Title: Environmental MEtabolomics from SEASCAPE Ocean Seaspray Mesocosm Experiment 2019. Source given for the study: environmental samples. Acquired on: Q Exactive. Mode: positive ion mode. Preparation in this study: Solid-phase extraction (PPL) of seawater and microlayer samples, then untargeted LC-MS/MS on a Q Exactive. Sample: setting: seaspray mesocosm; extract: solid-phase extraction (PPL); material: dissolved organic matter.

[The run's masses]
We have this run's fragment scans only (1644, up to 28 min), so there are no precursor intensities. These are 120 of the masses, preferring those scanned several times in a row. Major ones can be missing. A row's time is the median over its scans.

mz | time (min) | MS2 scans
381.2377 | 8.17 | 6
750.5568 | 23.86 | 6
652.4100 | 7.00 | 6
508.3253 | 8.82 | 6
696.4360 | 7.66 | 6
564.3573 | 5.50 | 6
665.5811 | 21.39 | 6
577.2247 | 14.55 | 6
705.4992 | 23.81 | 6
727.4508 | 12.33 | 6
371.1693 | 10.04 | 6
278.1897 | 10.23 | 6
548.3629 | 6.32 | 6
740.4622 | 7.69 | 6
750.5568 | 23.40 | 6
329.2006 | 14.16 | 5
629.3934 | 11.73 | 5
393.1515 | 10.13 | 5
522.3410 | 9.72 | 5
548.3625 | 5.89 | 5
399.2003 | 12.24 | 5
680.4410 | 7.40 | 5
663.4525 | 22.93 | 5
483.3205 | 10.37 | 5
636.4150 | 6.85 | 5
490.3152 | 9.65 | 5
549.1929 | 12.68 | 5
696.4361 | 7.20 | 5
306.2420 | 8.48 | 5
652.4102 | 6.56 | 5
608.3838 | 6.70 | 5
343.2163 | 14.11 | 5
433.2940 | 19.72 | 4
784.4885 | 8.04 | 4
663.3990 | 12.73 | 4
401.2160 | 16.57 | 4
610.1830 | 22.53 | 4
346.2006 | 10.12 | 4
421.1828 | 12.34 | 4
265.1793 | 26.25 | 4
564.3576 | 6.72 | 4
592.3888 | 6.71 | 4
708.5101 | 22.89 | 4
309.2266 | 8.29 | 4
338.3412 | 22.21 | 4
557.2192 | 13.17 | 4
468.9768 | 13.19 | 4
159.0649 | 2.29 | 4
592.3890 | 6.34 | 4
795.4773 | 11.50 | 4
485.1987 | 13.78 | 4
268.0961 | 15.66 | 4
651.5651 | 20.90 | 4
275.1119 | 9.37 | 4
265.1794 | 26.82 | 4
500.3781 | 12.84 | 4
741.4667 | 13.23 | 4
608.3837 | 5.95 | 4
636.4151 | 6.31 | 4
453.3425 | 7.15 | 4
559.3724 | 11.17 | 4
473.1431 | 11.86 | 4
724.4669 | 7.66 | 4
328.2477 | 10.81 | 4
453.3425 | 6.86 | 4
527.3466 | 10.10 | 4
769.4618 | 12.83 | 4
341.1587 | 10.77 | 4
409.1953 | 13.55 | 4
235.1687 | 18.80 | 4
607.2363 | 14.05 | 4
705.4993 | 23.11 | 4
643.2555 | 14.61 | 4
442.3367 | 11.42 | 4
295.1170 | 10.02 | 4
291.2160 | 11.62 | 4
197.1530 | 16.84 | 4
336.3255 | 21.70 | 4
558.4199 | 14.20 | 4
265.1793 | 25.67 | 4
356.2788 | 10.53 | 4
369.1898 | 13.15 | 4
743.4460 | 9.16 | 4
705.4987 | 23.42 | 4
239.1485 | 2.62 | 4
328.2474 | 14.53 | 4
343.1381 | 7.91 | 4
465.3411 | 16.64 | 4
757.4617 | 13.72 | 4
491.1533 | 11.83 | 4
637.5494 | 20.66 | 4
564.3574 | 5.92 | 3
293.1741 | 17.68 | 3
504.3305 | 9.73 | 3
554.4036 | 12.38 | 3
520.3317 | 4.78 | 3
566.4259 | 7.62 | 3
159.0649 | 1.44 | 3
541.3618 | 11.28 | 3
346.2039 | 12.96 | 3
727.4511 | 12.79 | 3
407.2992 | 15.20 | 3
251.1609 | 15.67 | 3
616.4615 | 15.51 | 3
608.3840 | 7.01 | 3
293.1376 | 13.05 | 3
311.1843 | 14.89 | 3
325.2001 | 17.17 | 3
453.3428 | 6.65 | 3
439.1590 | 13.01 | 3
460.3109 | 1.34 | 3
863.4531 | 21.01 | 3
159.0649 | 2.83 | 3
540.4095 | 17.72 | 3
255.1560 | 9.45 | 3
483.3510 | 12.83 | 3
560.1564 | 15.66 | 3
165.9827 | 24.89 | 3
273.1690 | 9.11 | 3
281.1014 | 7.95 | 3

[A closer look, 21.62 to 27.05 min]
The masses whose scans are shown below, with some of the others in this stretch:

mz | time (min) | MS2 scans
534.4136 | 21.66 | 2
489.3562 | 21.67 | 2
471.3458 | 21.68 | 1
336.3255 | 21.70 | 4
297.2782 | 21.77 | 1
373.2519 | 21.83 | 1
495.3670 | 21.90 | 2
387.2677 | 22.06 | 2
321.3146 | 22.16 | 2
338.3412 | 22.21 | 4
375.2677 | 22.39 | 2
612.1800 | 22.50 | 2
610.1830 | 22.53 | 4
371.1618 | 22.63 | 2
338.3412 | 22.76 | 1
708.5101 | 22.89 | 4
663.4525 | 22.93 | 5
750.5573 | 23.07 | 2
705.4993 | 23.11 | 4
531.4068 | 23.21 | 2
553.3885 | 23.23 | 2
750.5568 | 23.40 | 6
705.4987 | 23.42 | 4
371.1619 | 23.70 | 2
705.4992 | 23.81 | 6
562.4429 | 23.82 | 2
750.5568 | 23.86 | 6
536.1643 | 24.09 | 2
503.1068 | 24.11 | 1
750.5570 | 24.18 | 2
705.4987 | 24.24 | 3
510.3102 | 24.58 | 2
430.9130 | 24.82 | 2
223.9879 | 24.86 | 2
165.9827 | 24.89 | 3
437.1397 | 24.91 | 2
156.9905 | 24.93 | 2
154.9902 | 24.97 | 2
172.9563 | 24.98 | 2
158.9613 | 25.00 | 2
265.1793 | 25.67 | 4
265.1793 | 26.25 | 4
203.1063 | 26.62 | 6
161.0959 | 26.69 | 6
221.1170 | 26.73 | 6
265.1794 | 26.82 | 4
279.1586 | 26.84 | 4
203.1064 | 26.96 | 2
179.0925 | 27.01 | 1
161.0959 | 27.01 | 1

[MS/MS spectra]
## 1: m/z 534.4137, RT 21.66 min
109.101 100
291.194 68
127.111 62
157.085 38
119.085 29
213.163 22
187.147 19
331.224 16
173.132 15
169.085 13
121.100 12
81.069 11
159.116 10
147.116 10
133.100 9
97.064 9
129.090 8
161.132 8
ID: The ion is C32H56NO5+.
Annotated peaks: 81.069: C6H9+; 97.064: C6H9O+; 109.101: C8H13+; 119.085: C9H11+; 121.100: C9H13+; 127.111: C8H15O+; 129.090: C7H13O2+; 133.100: C10H13+; 147.116: C11H15+; 157.085: C8H13O3+; 159.116: C12H15+; 161.132: C12H17+; 169.085: C9H13O3+; 173.132: C13H17+; 187.147: C14H19+; 213.163: C16H21+; 291.194: C18H27O3+

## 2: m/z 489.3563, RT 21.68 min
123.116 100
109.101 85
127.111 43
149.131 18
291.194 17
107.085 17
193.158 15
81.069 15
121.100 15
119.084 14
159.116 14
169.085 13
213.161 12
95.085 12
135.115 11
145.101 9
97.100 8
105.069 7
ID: The ion is C30H49O5+.
Annotated peaks: 81.069: C6H9+; 95.085: C7H11+; 97.100: C7H13+; 105.069: C8H9+; 107.085: C8H11+; 109.101: C8H13+; 119.084: C9H11+; 121.100: C9H13+; 123.116: C9H15+; 127.111: C8H15O+; 145.101: C11H13+; 159.116: C12H15+; 169.085: C9H13O3+; 193.158: C13H21O+; 291.194: C18H27O3+ loss of C12H22O2

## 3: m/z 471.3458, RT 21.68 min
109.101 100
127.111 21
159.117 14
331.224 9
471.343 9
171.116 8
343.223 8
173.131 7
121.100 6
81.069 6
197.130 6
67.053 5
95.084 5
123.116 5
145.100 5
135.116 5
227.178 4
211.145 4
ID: The ion is C30H47O4+.
Annotated peaks: 67.053: C5H7+; 81.069: C6H9+; 109.101: C8H13+; 121.100: C9H13+; 123.116: C9H15+; 127.111: C8H15O+; 135.116: C10H15+; 145.100: C11H13+; 159.117: C12H15+; 171.116: C13H15+; 471.343: C30H47O4+ (precursor)

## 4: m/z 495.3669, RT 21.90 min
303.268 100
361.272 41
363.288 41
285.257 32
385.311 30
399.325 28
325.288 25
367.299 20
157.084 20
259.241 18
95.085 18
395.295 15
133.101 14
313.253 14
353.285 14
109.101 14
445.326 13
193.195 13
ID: C29H51O6+; most likely C29H50O6 as [M+H]+. No structure assigned.
Annotated peaks: 95.085: C7H11+; 109.101: C8H13+; 133.101: C10H13+; 193.195: C14H25+; 259.241: C19H31+; 285.257: C21H33+; 303.268: C21H35O+ loss of C8H16O5; 361.272: C23H37O3+ loss of C6H14O3; 363.288: C23H39O3+ loss of C6H12O3; 367.299: C26H39O+; 399.325: C27H43O2+

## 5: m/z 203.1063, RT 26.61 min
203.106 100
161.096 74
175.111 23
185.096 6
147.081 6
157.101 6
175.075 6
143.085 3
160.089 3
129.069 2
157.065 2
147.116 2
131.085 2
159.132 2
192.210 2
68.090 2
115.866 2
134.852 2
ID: The ion is C13H15O2+.
Annotated peaks: 143.085: C11H11+ loss of C2H4O2; 147.081: C10H11O+ loss of C3H4O; 157.101: C12H13+ loss of CH2O2; 161.096: C11H13O+ loss of C2H2O; 175.075: C11H11O2+ loss of C2H4; 175.111: C12H15O+ loss of CO; 185.096: C13H13O+ loss of H2O; 203.106: C13H15O2+ (precursor)

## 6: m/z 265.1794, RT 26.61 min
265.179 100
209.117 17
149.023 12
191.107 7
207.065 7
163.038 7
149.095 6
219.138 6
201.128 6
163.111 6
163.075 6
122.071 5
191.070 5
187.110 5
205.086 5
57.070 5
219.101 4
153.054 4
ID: The ion is C16H25O3+.
Annotated peaks: 57.070: C4H9+; 149.095: C10H13O+ loss of C6H12O2; 153.054: C8H9O3+ loss of C8H16; 163.075: C10H11O2+ loss of C6H14O; 163.111: C11H15O+ loss of C5H10O2; 191.107: C12H15O2+ loss of C4H10O; 201.128: C14H17O+; 209.117: C12H17O3+ loss of C4H8; 219.138: C14H19O2+ loss of C2H6O; 265.179: C16H25O3+ (precursor)

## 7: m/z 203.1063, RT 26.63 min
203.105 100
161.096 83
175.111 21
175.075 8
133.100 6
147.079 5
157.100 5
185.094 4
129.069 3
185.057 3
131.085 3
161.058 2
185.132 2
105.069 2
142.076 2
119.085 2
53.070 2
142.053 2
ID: The ion is C13H15O2+.
Annotated peaks: 147.079: C10H11O+ loss of C3H4O; 161.096: C11H13O+ loss of C2H2O; 175.075: C11H11O2+ loss of C2H4; 175.111: C12H15O+ loss of CO; 203.105: C13H15O2+ (precursor)

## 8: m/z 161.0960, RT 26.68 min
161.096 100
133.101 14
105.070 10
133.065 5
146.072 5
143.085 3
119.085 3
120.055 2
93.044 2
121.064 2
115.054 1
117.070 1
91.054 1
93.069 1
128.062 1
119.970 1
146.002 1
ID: The ion is C11H13O+. May be an in-source fragment.
Annotated peaks: 91.054: C7H7+ loss of C4H6O; 93.069: C7H9+ loss of C4H4O; 105.070: C8H9+ loss of C3H4O; 115.054: C9H7+ loss of C2H6O; 117.070: C9H9+ loss of C2H4O; 119.085: C9H11+ loss of C2H2O; 121.064: C8H9O+ loss of C3H4; 133.065: C9H9O+ loss of C2H4; 133.101: C10H13+ loss of CO; 143.085: C11H11+ loss of H2O; 146.072: C10H10O+•; 161.096: C11H13O+ (precursor)

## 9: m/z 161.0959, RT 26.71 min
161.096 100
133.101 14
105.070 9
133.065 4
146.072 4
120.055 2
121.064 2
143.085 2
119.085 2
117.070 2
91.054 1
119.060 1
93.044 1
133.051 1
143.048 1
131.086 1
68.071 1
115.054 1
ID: The ion is C11H13O+. May be an in-source fragment.
Annotated peaks: 91.054: C7H7+ loss of C4H6O; 105.070: C8H9+ loss of C3H4O; 115.054: C9H7+ loss of C2H6O; 117.070: C9H9+ loss of C2H4O; 119.085: C9H11+ loss of C2H2O; 121.064: C8H9O+ loss of C3H4; 131.086: C10H11+ loss of CH2O; 133.065: C9H9O+ loss of C2H4; 133.101: C10H13+ loss of CO; 143.085: C11H11+ loss of H2O; 146.072: C10H10O+•; 161.096: C11H13O+ (precursor)

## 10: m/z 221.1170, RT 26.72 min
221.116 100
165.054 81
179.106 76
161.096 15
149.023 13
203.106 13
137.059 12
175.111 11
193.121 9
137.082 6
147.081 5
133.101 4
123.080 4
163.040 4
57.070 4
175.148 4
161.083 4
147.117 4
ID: The ion is C13H17O3+.
Annotated peaks: 57.070: C4H9+ loss of C9H8O3; 123.080: C8H11O+ loss of C5H6O2; 133.101: C10H13+ loss of C3H4O3; 137.059: C8H9O2+ loss of C5H8O; 147.081: C10H11O+ loss of C3H6O2; 147.117: C11H15+ loss of C2H2O3; 149.023: C8H5O3+ loss of C5H12; 161.096: C11H13O+ loss of C2H4O2; 163.040: C9H7O3+ loss of C4H10; 165.054: C9H9O3+ loss of C4H8; 175.111: C12H15O+ loss of CH2O2; 179.106: C11H15O2+ loss of C2H2O; 193.121: C12H17O2+ loss of CO; 203.106: C13H15O2+ loss of H2O; 221.116: C13H17O3+ (precursor)

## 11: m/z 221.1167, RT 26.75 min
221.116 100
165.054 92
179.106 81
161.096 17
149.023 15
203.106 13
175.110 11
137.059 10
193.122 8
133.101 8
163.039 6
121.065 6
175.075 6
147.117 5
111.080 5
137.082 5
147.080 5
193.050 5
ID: The ion is C13H17O3+.
Annotated peaks: 111.080: C7H11O+ loss of C6H6O2; 121.065: C8H9O+ loss of C5H8O2; 133.101: C10H13+ loss of C3H4O3; 137.059: C8H9O2+ loss of C5H8O; 147.080: C10H11O+ loss of C3H6O2; 147.117: C11H15+ loss of C2H2O3; 149.023: C8H5O3+ loss of C5H12; 161.096: C11H13O+ loss of C2H4O2; 163.039: C9H7O3+ loss of C4H10; 165.054: C9H9O3+ loss of C4H8; 175.075: C11H11O2+ loss of C2H6O; 175.110: C12H15O+ loss of CH2O2; 179.106: C11H15O2+ loss of C2H2O; 193.122: C12H17O2+ loss of CO; 203.106: C13H15O2+ loss of H2O; 221.116: C13H17O3+ (precursor)

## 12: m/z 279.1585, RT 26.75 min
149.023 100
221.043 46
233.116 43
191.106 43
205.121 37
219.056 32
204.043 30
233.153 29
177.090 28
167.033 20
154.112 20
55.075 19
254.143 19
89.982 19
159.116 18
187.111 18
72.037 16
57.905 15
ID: The ion is C16H23O4+. Class: Benzene and substituted derivatives.
Annotated peaks: 149.023: C8H5O3+ loss of C8H18O; 159.116: C12H15+ loss of C4H8O4; 167.033: C8H7O4+ loss of C8H16; 177.090: C11H13O2+ loss of C5H10O2; 187.111: C13H15O+ loss of C3H8O3; 191.106: C12H15O2+ loss of C4H8O2; 205.121: C13H17O2+ loss of C3H6O2; 233.116: C14H17O3+ loss of C2H6O; 233.153: C15H21O2+ loss of CH2O2
Chance of each structure for C16H22O4 [M+H]+: Octyl hydrogen phthalate, CCCCCCCCOC(=O)c1ccccc1C(=O)O (5%); Diisobutyl phthalate, CC(C)COC(=O)c1ccccc1C(=O)OCC(C)C (5%); 2-Methyl butyl propyl phthalate, CCCOC(=O)c1ccccc1C(=O)OCC(C)CC (4%); other (86%)

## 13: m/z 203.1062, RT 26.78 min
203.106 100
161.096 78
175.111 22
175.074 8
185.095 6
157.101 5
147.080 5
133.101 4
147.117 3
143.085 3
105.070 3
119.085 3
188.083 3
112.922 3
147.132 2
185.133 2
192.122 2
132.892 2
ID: The ion is C13H15O2+.
Annotated peaks: 105.070: C8H9+ loss of C5H6O2; 133.101: C10H13+ loss of C3H2O2; 143.085: C11H11+ loss of C2H4O2; 147.080: C10H11O+ loss of C3H4O; 147.117: C11H15+ loss of C2O2; 157.101: C12H13+ loss of CH2O2; 161.096: C11H13O+ loss of C2H2O; 175.074: C11H11O2+ loss of C2H4; 175.111: C12H15O+ loss of CO; 185.095: C13H13O+ loss of H2O; 203.106: C13H15O2+ (precursor)

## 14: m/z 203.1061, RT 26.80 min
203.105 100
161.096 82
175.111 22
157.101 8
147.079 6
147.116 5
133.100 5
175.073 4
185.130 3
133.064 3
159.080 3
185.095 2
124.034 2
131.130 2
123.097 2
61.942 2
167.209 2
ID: The ion is C13H15O2+.
Annotated peaks: 133.100: C10H13+ loss of C3H2O2; 147.116: C11H15+ loss of C2O2; 157.101: C12H13+ loss of CH2O2; 161.096: C11H13O+ loss of C2H2O; 175.111: C12H15O+ loss of CO; 203.105: C13H15O2+ (precursor)

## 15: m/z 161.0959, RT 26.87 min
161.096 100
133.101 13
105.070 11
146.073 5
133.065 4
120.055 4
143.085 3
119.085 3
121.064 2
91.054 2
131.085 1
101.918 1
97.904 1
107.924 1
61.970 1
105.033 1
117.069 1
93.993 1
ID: The ion is C11H13O+. May be an in-source fragment.
Annotated peaks: 91.054: C7H7+ loss of C4H6O; 105.033: C7H5O+ loss of C4H8; 105.070: C8H9+ loss of C3H4O; 117.069: C9H9+ loss of C2H4O; 119.085: C9H11+ loss of C2H2O; 121.064: C8H9O+ loss of C3H4; 131.085: C10H11+ loss of CH2O; 133.065: C9H9O+ loss of C2H4; 133.101: C10H13+ loss of CO; 143.085: C11H11+ loss of H2O; 146.073: C10H10O+•; 161.096: C11H13O+ (precursor)

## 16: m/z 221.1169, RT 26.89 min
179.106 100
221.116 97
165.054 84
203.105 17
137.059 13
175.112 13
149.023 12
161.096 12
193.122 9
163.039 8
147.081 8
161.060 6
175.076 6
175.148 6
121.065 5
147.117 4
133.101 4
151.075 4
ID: The ion is C13H17O3+.
Annotated peaks: 121.065: C8H9O+ loss of C5H8O2; 133.101: C10H13+ loss of C3H4O3; 137.059: C8H9O2+ loss of C5H8O; 147.081: C10H11O+ loss of C3H6O2; 147.117: C11H15+ loss of C2H2O3; 149.023: C8H5O3+ loss of C5H12; 151.075: C9H11O2+ loss of C4H6O; 161.060: C10H9O2+ loss of C3H8O; 161.096: C11H13O+ loss of C2H4O2; 163.039: C9H7O3+ loss of C4H10; 165.054: C9H9O3+ loss of C4H8; 175.076: C11H11O2+ loss of C2H6O; 175.112: C12H15O+ loss of CH2O2; 179.106: C11H15O2+ loss of C2H2O; 193.122: C12H17O2+ loss of CO; 203.105: C13H15O2+ loss of H2O; 221.116: C13H17O3+ (precursor)

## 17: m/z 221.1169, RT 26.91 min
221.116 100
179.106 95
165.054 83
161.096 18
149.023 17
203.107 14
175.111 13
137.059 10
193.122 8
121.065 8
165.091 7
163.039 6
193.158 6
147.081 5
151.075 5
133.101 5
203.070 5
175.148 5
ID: The ion is C13H17O3+.
Annotated peaks: 121.065: C8H9O+ loss of C5H8O2; 133.101: C10H13+ loss of C3H4O3; 137.059: C8H9O2+ loss of C5H8O; 147.081: C10H11O+ loss of C3H6O2; 149.023: C8H5O3+ loss of C5H12; 151.075: C9H11O2+ loss of C4H6O; 161.096: C11H13O+ loss of C2H4O2; 163.039: C9H7O3+ loss of C4H10; 165.054: C9H9O3+ loss of C4H8; 165.091: C10H13O2+ loss of C3H4O; 175.111: C12H15O+ loss of CH2O2; 179.106: C11H15O2+ loss of C2H2O; 193.122: C12H17O2+ loss of CO; 203.107: C13H15O2+ loss of H2O; 221.116: C13H17O3+ (precursor)

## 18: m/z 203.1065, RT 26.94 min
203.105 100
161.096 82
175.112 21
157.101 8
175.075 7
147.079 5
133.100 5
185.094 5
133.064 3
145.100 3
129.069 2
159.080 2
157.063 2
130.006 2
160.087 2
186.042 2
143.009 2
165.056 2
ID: The ion is C13H15O2+.
Annotated peaks: 133.100: C10H13+ loss of C3H2O2; 147.079: C10H11O+ loss of C3H4O; 157.101: C12H13+ loss of CH2O2; 161.096: C11H13O+ loss of C2H2O; 175.075: C11H11O2+ loss of C2H4; 175.112: C12H15O+ loss of CO; 203.105: C13H15O2+ (precursor)

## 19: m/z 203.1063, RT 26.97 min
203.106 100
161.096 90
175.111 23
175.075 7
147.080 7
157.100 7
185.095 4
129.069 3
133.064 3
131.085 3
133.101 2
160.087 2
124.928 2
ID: The ion is C13H15O2+.
Annotated peaks: 147.080: C10H11O+ loss of C3H4O; 157.100: C12H13+ loss of CH2O2; 161.096: C11H13O+ loss of C2H2O; 175.075: C11H11O2+ loss of C2H4; 175.111: C12H15O+ loss of CO; 185.095: C13H13O+ loss of H2O; 203.106: C13H15O2+ (precursor)

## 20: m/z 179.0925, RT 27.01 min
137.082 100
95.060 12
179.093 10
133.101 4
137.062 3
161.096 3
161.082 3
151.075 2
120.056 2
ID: The ion is C8H11N4O+.
Annotated peaks: 95.060: C5H7N2+ loss of C3H4N2O; 137.082: C6H9N4+ loss of C2H2O; 179.093: C8H11N4O+ (precursor)

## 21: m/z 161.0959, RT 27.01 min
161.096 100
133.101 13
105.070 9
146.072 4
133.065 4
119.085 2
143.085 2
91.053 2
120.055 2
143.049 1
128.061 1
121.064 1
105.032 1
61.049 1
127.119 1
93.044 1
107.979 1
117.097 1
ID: The ion is C11H13O+. May be an in-source fragment.
Annotated peaks: 91.053: C7H7+ loss of C4H6O; 105.032: C7H5O+ loss of C4H8; 105.070: C8H9+ loss of C3H4O; 119.085: C9H11+ loss of C2H2O; 121.064: C8H9O+ loss of C3H4; 128.061: C10H8+•; 133.065: C9H9O+ loss of C2H4; 133.101: C10H13+ loss of CO; 143.085: C11H11+ loss of H2O; 146.072: C10H10O+•; 161.096: C11H13O+ (precursor)

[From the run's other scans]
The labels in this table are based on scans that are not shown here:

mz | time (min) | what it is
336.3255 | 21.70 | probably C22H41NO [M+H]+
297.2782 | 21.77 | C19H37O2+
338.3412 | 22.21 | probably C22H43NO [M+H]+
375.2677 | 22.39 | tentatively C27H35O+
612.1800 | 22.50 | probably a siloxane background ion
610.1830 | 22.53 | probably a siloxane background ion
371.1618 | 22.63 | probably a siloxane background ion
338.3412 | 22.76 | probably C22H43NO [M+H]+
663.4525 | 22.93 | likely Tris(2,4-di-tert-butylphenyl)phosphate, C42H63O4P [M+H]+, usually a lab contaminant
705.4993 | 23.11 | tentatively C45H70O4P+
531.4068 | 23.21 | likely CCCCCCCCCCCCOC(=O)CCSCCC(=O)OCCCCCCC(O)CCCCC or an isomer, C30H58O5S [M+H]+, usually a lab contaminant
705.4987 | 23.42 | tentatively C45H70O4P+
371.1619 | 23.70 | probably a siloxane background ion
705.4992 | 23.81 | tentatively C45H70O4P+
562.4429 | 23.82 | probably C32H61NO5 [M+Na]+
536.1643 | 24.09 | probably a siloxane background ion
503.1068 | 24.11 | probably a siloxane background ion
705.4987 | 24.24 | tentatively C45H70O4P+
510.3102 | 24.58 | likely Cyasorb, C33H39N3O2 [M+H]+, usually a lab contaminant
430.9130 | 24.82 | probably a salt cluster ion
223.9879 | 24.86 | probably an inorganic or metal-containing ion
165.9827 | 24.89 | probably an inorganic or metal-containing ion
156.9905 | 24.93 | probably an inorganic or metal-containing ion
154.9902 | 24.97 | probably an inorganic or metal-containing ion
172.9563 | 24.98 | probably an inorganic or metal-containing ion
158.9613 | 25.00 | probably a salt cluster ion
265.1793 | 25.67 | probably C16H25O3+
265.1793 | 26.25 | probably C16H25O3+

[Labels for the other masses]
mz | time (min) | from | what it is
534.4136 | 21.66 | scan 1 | C32H56NO5+
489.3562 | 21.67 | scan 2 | C30H49O5+
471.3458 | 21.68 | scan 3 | C30H47O4+
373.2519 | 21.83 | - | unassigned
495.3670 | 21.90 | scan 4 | probably C29H50O6 [M+H]+
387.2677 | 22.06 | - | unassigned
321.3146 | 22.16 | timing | probably [M+H-NH3]+ of the molecule that gives 338.3412 (C22H43NO)
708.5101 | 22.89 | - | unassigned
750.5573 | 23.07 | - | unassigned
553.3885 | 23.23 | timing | probably [M+Na]+ of the molecule that gives 531.4068 (likely CCCCCCCCCCCCOC(=O)CCSCCC(=O)OCCCCCCC(O)CCCCC or an isomer), usually a lab contaminant
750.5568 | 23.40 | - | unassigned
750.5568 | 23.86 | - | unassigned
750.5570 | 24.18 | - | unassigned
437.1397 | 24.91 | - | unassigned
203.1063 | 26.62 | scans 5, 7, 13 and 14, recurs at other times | C13H15O2+ (perhaps background, or a peak's tail)
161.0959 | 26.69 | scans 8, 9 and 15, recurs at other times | C11H13O+ (perhaps background, or a peak's tail)
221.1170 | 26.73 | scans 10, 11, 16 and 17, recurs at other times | C13H17O3+ (perhaps background, or a peak's tail)
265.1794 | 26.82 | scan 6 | C16H25O3+
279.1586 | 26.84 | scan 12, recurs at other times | C16H23O4+ (perhaps background, or a peak's tail)
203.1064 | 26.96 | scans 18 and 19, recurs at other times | C13H15O2+ (perhaps background, or a peak's tail)
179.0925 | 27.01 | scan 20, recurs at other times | C8H11N4O+ (perhaps background, or a peak's tail)
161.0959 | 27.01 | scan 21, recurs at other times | C11H13O+ (perhaps background, or a peak's tail)

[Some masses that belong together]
- At 22.21 min, 2 masses probably come from one molecule, C22H43NO: 338.3412 [M+H]+ and 321.3146 [M+H-NH3]+.
- At 23.21 min, 2 masses probably come from one molecule, likely CCCCCCCCCCCCOC(=O)CCSCCC(=O)OCCCCCCC(O)CCCCC or an isomer (C30H58O5S), usually a lab contaminant: 531.4068 [M+H]+ and 553.3885 [M+Na]+.